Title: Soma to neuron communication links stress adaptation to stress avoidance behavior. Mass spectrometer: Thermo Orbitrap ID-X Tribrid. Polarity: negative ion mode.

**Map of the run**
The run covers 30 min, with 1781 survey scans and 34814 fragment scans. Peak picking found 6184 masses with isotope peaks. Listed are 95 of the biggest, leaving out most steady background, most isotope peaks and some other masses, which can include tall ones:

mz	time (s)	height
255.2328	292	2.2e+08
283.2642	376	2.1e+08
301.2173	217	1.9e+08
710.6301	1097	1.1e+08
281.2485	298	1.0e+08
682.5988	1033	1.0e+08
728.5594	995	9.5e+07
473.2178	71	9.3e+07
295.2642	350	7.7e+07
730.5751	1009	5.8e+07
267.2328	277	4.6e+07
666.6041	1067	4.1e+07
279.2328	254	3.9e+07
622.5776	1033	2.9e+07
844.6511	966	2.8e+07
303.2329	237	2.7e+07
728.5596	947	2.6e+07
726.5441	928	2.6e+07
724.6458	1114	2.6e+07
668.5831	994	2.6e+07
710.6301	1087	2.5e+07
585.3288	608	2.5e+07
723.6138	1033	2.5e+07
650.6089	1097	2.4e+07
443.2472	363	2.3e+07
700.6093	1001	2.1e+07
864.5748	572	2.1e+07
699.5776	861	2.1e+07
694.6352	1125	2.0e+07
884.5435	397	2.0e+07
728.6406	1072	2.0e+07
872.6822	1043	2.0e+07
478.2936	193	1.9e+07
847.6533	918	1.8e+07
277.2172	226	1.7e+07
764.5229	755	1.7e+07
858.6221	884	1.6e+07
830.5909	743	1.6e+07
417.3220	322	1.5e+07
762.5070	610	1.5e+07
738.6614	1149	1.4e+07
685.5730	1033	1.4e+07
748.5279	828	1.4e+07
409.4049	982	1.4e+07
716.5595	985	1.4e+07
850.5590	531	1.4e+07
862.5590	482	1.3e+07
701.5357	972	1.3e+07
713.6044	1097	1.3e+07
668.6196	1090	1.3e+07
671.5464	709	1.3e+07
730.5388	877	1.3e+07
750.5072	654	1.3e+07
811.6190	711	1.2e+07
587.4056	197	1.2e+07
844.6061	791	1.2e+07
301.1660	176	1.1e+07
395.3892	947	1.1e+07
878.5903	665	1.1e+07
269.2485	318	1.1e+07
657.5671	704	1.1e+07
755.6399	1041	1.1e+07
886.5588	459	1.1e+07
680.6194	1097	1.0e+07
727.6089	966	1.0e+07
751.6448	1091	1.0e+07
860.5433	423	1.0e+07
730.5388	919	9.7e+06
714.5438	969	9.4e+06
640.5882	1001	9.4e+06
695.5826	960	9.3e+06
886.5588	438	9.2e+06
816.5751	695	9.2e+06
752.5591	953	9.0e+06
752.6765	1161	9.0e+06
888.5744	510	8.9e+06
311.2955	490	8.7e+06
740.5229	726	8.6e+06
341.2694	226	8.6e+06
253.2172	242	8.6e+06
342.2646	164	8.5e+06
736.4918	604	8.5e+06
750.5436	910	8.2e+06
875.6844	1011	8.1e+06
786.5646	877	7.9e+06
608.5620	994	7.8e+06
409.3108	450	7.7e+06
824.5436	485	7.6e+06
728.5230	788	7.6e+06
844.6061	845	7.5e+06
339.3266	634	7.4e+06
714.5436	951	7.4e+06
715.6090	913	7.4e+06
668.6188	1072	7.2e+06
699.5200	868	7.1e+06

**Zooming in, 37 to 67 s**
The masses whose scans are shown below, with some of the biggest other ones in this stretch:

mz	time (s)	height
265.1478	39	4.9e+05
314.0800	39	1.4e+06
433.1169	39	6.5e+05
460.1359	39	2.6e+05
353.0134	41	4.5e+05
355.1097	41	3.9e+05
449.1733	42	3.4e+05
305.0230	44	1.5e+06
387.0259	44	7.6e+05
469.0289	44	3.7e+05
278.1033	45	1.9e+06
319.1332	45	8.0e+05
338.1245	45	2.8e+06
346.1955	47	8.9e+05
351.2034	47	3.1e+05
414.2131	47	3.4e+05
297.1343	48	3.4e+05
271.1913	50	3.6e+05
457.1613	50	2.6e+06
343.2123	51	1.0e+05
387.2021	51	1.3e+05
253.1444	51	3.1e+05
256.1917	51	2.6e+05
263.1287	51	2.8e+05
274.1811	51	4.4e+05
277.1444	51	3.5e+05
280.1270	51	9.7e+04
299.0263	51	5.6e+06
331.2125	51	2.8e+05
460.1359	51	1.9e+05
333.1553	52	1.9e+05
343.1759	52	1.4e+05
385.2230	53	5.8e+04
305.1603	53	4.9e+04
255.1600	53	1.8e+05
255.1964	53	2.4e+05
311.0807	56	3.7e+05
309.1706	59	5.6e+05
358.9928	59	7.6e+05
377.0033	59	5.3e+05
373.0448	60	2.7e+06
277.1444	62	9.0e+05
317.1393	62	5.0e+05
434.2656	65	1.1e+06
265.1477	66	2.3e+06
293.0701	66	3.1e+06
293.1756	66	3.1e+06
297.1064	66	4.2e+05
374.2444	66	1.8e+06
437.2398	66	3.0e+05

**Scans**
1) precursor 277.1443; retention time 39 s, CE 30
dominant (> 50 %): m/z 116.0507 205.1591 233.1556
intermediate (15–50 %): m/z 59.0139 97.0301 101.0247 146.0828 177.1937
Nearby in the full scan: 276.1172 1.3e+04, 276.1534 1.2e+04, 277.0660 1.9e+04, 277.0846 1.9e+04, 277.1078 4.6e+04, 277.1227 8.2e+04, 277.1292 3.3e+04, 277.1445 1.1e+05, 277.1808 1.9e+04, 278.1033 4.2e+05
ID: Composition C16H21O4-; not identified further.
Chance of each structure for C15H20O2 [M+HCOO]-: C=C1C(=O)OC2CC3(C)CCCC(=C)C3CC12, p=7%; Frullanolide, C=C1C(=O)OC2C3=C(C)CCCC3(C)CCC12, p=4%; none of these, p=89%
Peak assignments: 59.0139 C2H3O2-; 97.0301 C5H5O2- loss of C11H16O2; 101.0247 C4H5O3- loss of C12H16O; 205.1591 C14H21O- loss of C2O3; 233.1556 C15H21O2- loss of CO2

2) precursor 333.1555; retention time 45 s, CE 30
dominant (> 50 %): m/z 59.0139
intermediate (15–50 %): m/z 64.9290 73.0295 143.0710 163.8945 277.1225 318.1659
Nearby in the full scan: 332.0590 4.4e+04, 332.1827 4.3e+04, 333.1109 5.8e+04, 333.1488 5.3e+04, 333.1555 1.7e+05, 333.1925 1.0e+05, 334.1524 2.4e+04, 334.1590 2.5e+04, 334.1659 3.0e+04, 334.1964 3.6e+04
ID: Tentative composition C15H25O8-. This scan alone may not settle the call. The spectrum may be mixed.
Peak assignments: 59.0139 C2H3O2-; 73.0295 C3H5O2-; 143.0710 C7H11O3- loss of C8H14O5

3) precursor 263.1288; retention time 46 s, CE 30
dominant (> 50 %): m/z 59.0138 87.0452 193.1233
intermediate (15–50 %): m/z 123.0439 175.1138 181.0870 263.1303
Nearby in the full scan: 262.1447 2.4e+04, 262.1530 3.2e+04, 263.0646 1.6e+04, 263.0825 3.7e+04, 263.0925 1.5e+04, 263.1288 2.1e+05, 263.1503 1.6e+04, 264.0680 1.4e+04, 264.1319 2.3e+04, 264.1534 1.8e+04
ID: Composition C15H19O4-; not identified further.
Peak assignments: 59.0138 C2H3O2-; 87.0452 C4H7O2- loss of C11H12O2; 175.1138 C12H15O- loss of C3H4O3; 181.0870 C10H13O3- loss of C5H6O; 193.1233 C12H17O2- loss of C3H2O2; 263.1303 C15H19O4- (precursor)

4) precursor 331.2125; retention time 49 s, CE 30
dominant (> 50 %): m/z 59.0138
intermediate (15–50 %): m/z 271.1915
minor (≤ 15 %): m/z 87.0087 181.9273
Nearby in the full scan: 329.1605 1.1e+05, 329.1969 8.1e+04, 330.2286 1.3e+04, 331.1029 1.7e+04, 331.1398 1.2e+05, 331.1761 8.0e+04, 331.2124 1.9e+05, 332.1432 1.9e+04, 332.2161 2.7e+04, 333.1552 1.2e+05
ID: Composition C17H31O6-; not identified further.
Peak assignments: 59.0138 C2H3O2-; 87.0087 C3H3O3-; 271.1915 C15H27O4- loss of C2H4O2

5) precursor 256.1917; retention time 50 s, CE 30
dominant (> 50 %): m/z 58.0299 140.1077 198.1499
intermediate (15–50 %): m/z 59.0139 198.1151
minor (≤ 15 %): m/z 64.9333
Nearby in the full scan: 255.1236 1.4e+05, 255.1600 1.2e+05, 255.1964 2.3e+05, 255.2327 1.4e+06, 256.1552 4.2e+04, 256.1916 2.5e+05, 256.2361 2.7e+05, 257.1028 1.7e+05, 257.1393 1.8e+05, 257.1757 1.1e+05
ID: Composition C14H26NO3-; not identified further.
Peak assignments: 58.0299 C2H4NO- loss of C12H22O2; 59.0139 C2H3O2- loss of C12H23NO; 140.1077 C8H14NO- loss of C6H12O2; 198.1499 C11H20NO2- loss of C3H6O

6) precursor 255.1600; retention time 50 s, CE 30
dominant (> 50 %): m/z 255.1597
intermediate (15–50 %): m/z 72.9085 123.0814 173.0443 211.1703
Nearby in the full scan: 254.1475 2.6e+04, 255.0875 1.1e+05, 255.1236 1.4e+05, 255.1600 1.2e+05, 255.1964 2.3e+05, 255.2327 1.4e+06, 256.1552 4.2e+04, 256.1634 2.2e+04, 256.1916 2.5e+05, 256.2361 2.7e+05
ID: Tentative composition C14H23O4-. This scan alone may not settle the call. The spectrum may be mixed.

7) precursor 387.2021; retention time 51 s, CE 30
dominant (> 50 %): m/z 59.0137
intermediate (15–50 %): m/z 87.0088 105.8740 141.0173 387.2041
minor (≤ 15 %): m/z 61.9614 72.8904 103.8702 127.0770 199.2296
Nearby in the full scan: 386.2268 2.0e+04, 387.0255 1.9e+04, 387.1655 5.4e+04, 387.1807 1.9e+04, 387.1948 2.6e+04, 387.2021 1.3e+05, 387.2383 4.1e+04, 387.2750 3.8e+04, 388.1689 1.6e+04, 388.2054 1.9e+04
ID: Tentative composition C19H31O8-. This scan alone may not settle the call. The spectrum may be mixed.
Peak assignments: 59.0137 C2H3O2-; 87.0088 C3H3O3-; 127.0770 C7H11O2-; 387.2041 C19H31O8- (precursor)

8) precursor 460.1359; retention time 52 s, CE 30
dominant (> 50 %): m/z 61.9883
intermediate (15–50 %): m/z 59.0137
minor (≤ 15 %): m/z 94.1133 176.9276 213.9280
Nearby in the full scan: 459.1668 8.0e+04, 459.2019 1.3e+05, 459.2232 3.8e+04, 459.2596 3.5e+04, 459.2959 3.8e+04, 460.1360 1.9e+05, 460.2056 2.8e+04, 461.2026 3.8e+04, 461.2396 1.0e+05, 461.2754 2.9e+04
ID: Tentative formulas, best first: C21H22N3O9- 0.42.

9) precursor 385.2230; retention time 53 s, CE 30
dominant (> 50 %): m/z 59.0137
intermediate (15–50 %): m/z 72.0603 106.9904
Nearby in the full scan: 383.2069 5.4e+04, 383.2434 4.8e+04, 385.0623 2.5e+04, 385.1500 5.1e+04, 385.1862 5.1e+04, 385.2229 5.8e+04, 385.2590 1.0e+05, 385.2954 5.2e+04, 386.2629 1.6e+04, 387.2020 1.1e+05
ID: Tentative composition C20H33O7-. The spectrum may be mixed.
Peak assignments: 59.0137 C2H3O2-

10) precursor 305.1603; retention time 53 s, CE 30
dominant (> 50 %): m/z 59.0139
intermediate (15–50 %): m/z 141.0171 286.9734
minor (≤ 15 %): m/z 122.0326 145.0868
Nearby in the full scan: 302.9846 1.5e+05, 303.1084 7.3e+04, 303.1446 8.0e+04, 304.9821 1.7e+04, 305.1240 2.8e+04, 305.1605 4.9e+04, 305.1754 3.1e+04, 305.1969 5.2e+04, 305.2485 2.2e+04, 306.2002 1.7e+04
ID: Tentative composition C14H25O7-. The spectrum may be mixed.
Peak assignments: 59.0139 C2H3O2-; 145.0868 C7H13O3- loss of C7H12O4

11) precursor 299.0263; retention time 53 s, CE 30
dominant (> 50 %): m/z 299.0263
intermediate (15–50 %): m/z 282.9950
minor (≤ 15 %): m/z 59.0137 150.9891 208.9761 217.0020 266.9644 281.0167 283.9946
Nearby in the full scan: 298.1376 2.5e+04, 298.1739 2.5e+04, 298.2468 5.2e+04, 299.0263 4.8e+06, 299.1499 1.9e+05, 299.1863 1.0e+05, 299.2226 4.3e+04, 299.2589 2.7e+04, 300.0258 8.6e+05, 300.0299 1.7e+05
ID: Tentative formulas, best first: C9H7N4O8- 0.58. Top candidate: [M-H]- of C9H8N4O8.

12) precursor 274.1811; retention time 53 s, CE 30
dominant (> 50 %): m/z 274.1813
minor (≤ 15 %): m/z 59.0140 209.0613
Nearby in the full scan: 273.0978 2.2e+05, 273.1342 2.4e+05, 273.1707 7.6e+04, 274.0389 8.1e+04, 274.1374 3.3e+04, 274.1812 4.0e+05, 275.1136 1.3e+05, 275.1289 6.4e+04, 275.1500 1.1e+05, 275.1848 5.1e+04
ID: Tentative composition C17H24NO2-. This scan alone may not settle the call.
Peak assignments: 59.0140 C2H3O2-; 274.1813 C17H24NO2- (precursor)

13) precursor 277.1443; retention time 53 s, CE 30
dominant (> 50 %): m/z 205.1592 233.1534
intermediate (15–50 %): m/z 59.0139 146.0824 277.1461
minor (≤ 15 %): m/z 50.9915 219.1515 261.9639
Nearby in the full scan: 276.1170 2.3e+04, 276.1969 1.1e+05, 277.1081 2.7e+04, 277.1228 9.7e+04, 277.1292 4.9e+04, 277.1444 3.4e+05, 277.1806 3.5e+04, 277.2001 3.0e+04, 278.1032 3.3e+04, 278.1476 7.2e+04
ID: Tentative composition C16H21O4-. This scan alone may not settle the call.
Chance of each structure for C15H20O2 [M+HCOO]-: C=C1C(=O)OC2CC3(C)CCCC(=C)C3CC12, p=19%; none of these, p=81%
Peak assignments: 59.0139 C2H3O2-; 205.1592 C14H21O- loss of C2O3; 277.1461 C16H21O4- (precursor)

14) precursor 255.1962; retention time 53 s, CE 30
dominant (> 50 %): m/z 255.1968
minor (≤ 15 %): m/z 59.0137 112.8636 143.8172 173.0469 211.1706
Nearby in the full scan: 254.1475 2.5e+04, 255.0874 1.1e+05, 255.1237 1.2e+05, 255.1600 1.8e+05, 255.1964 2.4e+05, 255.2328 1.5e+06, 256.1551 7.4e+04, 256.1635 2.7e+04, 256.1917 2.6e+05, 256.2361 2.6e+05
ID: Composition C15H27O3-; not identified further. The spectrum may be mixed.

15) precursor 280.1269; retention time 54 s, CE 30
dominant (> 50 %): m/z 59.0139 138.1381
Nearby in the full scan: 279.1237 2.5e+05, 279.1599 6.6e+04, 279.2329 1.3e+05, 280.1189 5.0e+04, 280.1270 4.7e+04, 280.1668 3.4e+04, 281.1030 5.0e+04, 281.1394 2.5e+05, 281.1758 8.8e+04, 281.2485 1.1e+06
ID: Likely formula C15H20O5 ([M-H]-, ion C15H19O5-). The selected precursor is its M+1 isotope peak. The spectrum may be mixed.

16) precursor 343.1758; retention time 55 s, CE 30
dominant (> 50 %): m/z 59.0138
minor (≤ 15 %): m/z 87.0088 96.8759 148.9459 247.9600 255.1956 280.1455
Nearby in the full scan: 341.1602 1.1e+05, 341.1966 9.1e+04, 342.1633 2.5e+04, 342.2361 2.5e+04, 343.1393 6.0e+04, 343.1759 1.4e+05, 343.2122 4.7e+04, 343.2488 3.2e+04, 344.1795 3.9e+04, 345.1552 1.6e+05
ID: Tentative composition C17H27O7-. The spectrum may be mixed.
Peak assignments: 59.0138 C2H3O2-; 87.0088 C3H3O3-; 255.1956 C15H27O3- loss of C2O4

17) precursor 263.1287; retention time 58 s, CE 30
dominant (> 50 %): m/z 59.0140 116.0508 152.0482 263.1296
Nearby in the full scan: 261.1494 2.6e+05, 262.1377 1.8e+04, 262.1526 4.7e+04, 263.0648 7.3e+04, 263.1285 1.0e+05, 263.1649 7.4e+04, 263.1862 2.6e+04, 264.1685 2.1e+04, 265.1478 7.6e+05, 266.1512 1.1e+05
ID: Tentative composition C15H19O4-. The spectrum may be mixed.
Peak assignments: 59.0140 C2H3O2-; 152.0482 C8H8O3-•; 263.1296 C15H19O4- (precursor)

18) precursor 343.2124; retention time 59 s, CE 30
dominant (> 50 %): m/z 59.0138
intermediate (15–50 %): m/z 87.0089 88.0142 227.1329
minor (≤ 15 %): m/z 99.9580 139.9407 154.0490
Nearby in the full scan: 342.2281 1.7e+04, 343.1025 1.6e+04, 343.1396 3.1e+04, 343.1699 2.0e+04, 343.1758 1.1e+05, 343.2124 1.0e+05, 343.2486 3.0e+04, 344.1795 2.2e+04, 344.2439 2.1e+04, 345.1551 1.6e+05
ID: Tentative composition C18H31O6-. The spectrum may be mixed.
Peak assignments: 59.0138 C2H3O2-; 87.0089 C3H3O3-

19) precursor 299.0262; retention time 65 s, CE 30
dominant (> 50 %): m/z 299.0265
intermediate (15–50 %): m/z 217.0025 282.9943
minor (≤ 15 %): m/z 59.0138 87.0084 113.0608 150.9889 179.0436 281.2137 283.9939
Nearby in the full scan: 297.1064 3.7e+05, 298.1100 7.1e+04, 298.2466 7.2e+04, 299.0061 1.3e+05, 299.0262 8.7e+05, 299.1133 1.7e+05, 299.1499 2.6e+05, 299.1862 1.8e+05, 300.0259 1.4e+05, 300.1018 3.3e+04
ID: Unknown.

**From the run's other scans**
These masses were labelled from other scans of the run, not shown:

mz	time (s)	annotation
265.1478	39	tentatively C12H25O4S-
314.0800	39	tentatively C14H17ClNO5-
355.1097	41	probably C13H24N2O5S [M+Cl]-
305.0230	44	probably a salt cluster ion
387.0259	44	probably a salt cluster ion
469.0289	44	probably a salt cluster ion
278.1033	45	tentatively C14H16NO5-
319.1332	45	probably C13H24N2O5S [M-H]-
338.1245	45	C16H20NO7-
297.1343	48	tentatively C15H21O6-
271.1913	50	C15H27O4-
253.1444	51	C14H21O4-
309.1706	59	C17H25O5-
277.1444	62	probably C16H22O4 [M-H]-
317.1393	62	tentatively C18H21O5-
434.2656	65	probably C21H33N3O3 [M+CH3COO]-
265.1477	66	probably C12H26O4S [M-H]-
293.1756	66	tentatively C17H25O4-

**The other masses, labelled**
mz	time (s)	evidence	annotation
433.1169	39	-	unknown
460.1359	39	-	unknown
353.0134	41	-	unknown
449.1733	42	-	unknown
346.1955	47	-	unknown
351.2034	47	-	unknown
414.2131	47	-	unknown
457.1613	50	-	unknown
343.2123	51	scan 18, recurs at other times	tentatively C18H31O6- (the spectrum may be mixed) (perhaps background, or a peak's tail)
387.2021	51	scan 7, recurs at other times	tentatively C19H31O8- (the spectrum may be mixed) (perhaps background, or a peak's tail)
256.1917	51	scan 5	C14H26NO3-
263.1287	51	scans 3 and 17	C15H19O4-
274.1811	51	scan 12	tentatively C17H24NO2-
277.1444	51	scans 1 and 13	C16H21O4-
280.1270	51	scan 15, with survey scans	probably an isotope peak of 279.1236
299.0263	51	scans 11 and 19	unknown
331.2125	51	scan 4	C17H31O6-
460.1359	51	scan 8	unknown
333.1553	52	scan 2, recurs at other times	tentatively C15H25O8- (the spectrum may be mixed) (perhaps background, or a peak's tail)
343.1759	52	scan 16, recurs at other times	tentatively C17H27O7- (the spectrum may be mixed) (perhaps background, or a peak's tail)
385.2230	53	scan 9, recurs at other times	tentatively C20H33O7- (the spectrum may be mixed) (perhaps background, or a peak's tail)
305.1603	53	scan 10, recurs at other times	tentatively C14H25O7- (the spectrum may be mixed) (perhaps background, or a peak's tail)
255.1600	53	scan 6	tentatively C14H23O4- (the spectrum may be mixed)
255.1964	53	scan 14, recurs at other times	probably C15H27O3- (the spectrum may be mixed) (perhaps background, or a peak's tail)
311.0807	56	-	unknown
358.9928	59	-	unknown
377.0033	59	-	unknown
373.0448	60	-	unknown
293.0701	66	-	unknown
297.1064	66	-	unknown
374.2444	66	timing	probably [M-H]- of the molecule that gives 434.2656 (C21H33N3O3)
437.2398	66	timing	probably [M+NO3]- of the molecule that gives 434.2656 (C21H33N3O3)

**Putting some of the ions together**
- At 65 s, 3 masses probably come from one molecule, C21H33N3O3: 434.2656 [M+CH3COO]-, 374.2444 [M-H]- and 437.2398 [M+NO3]-.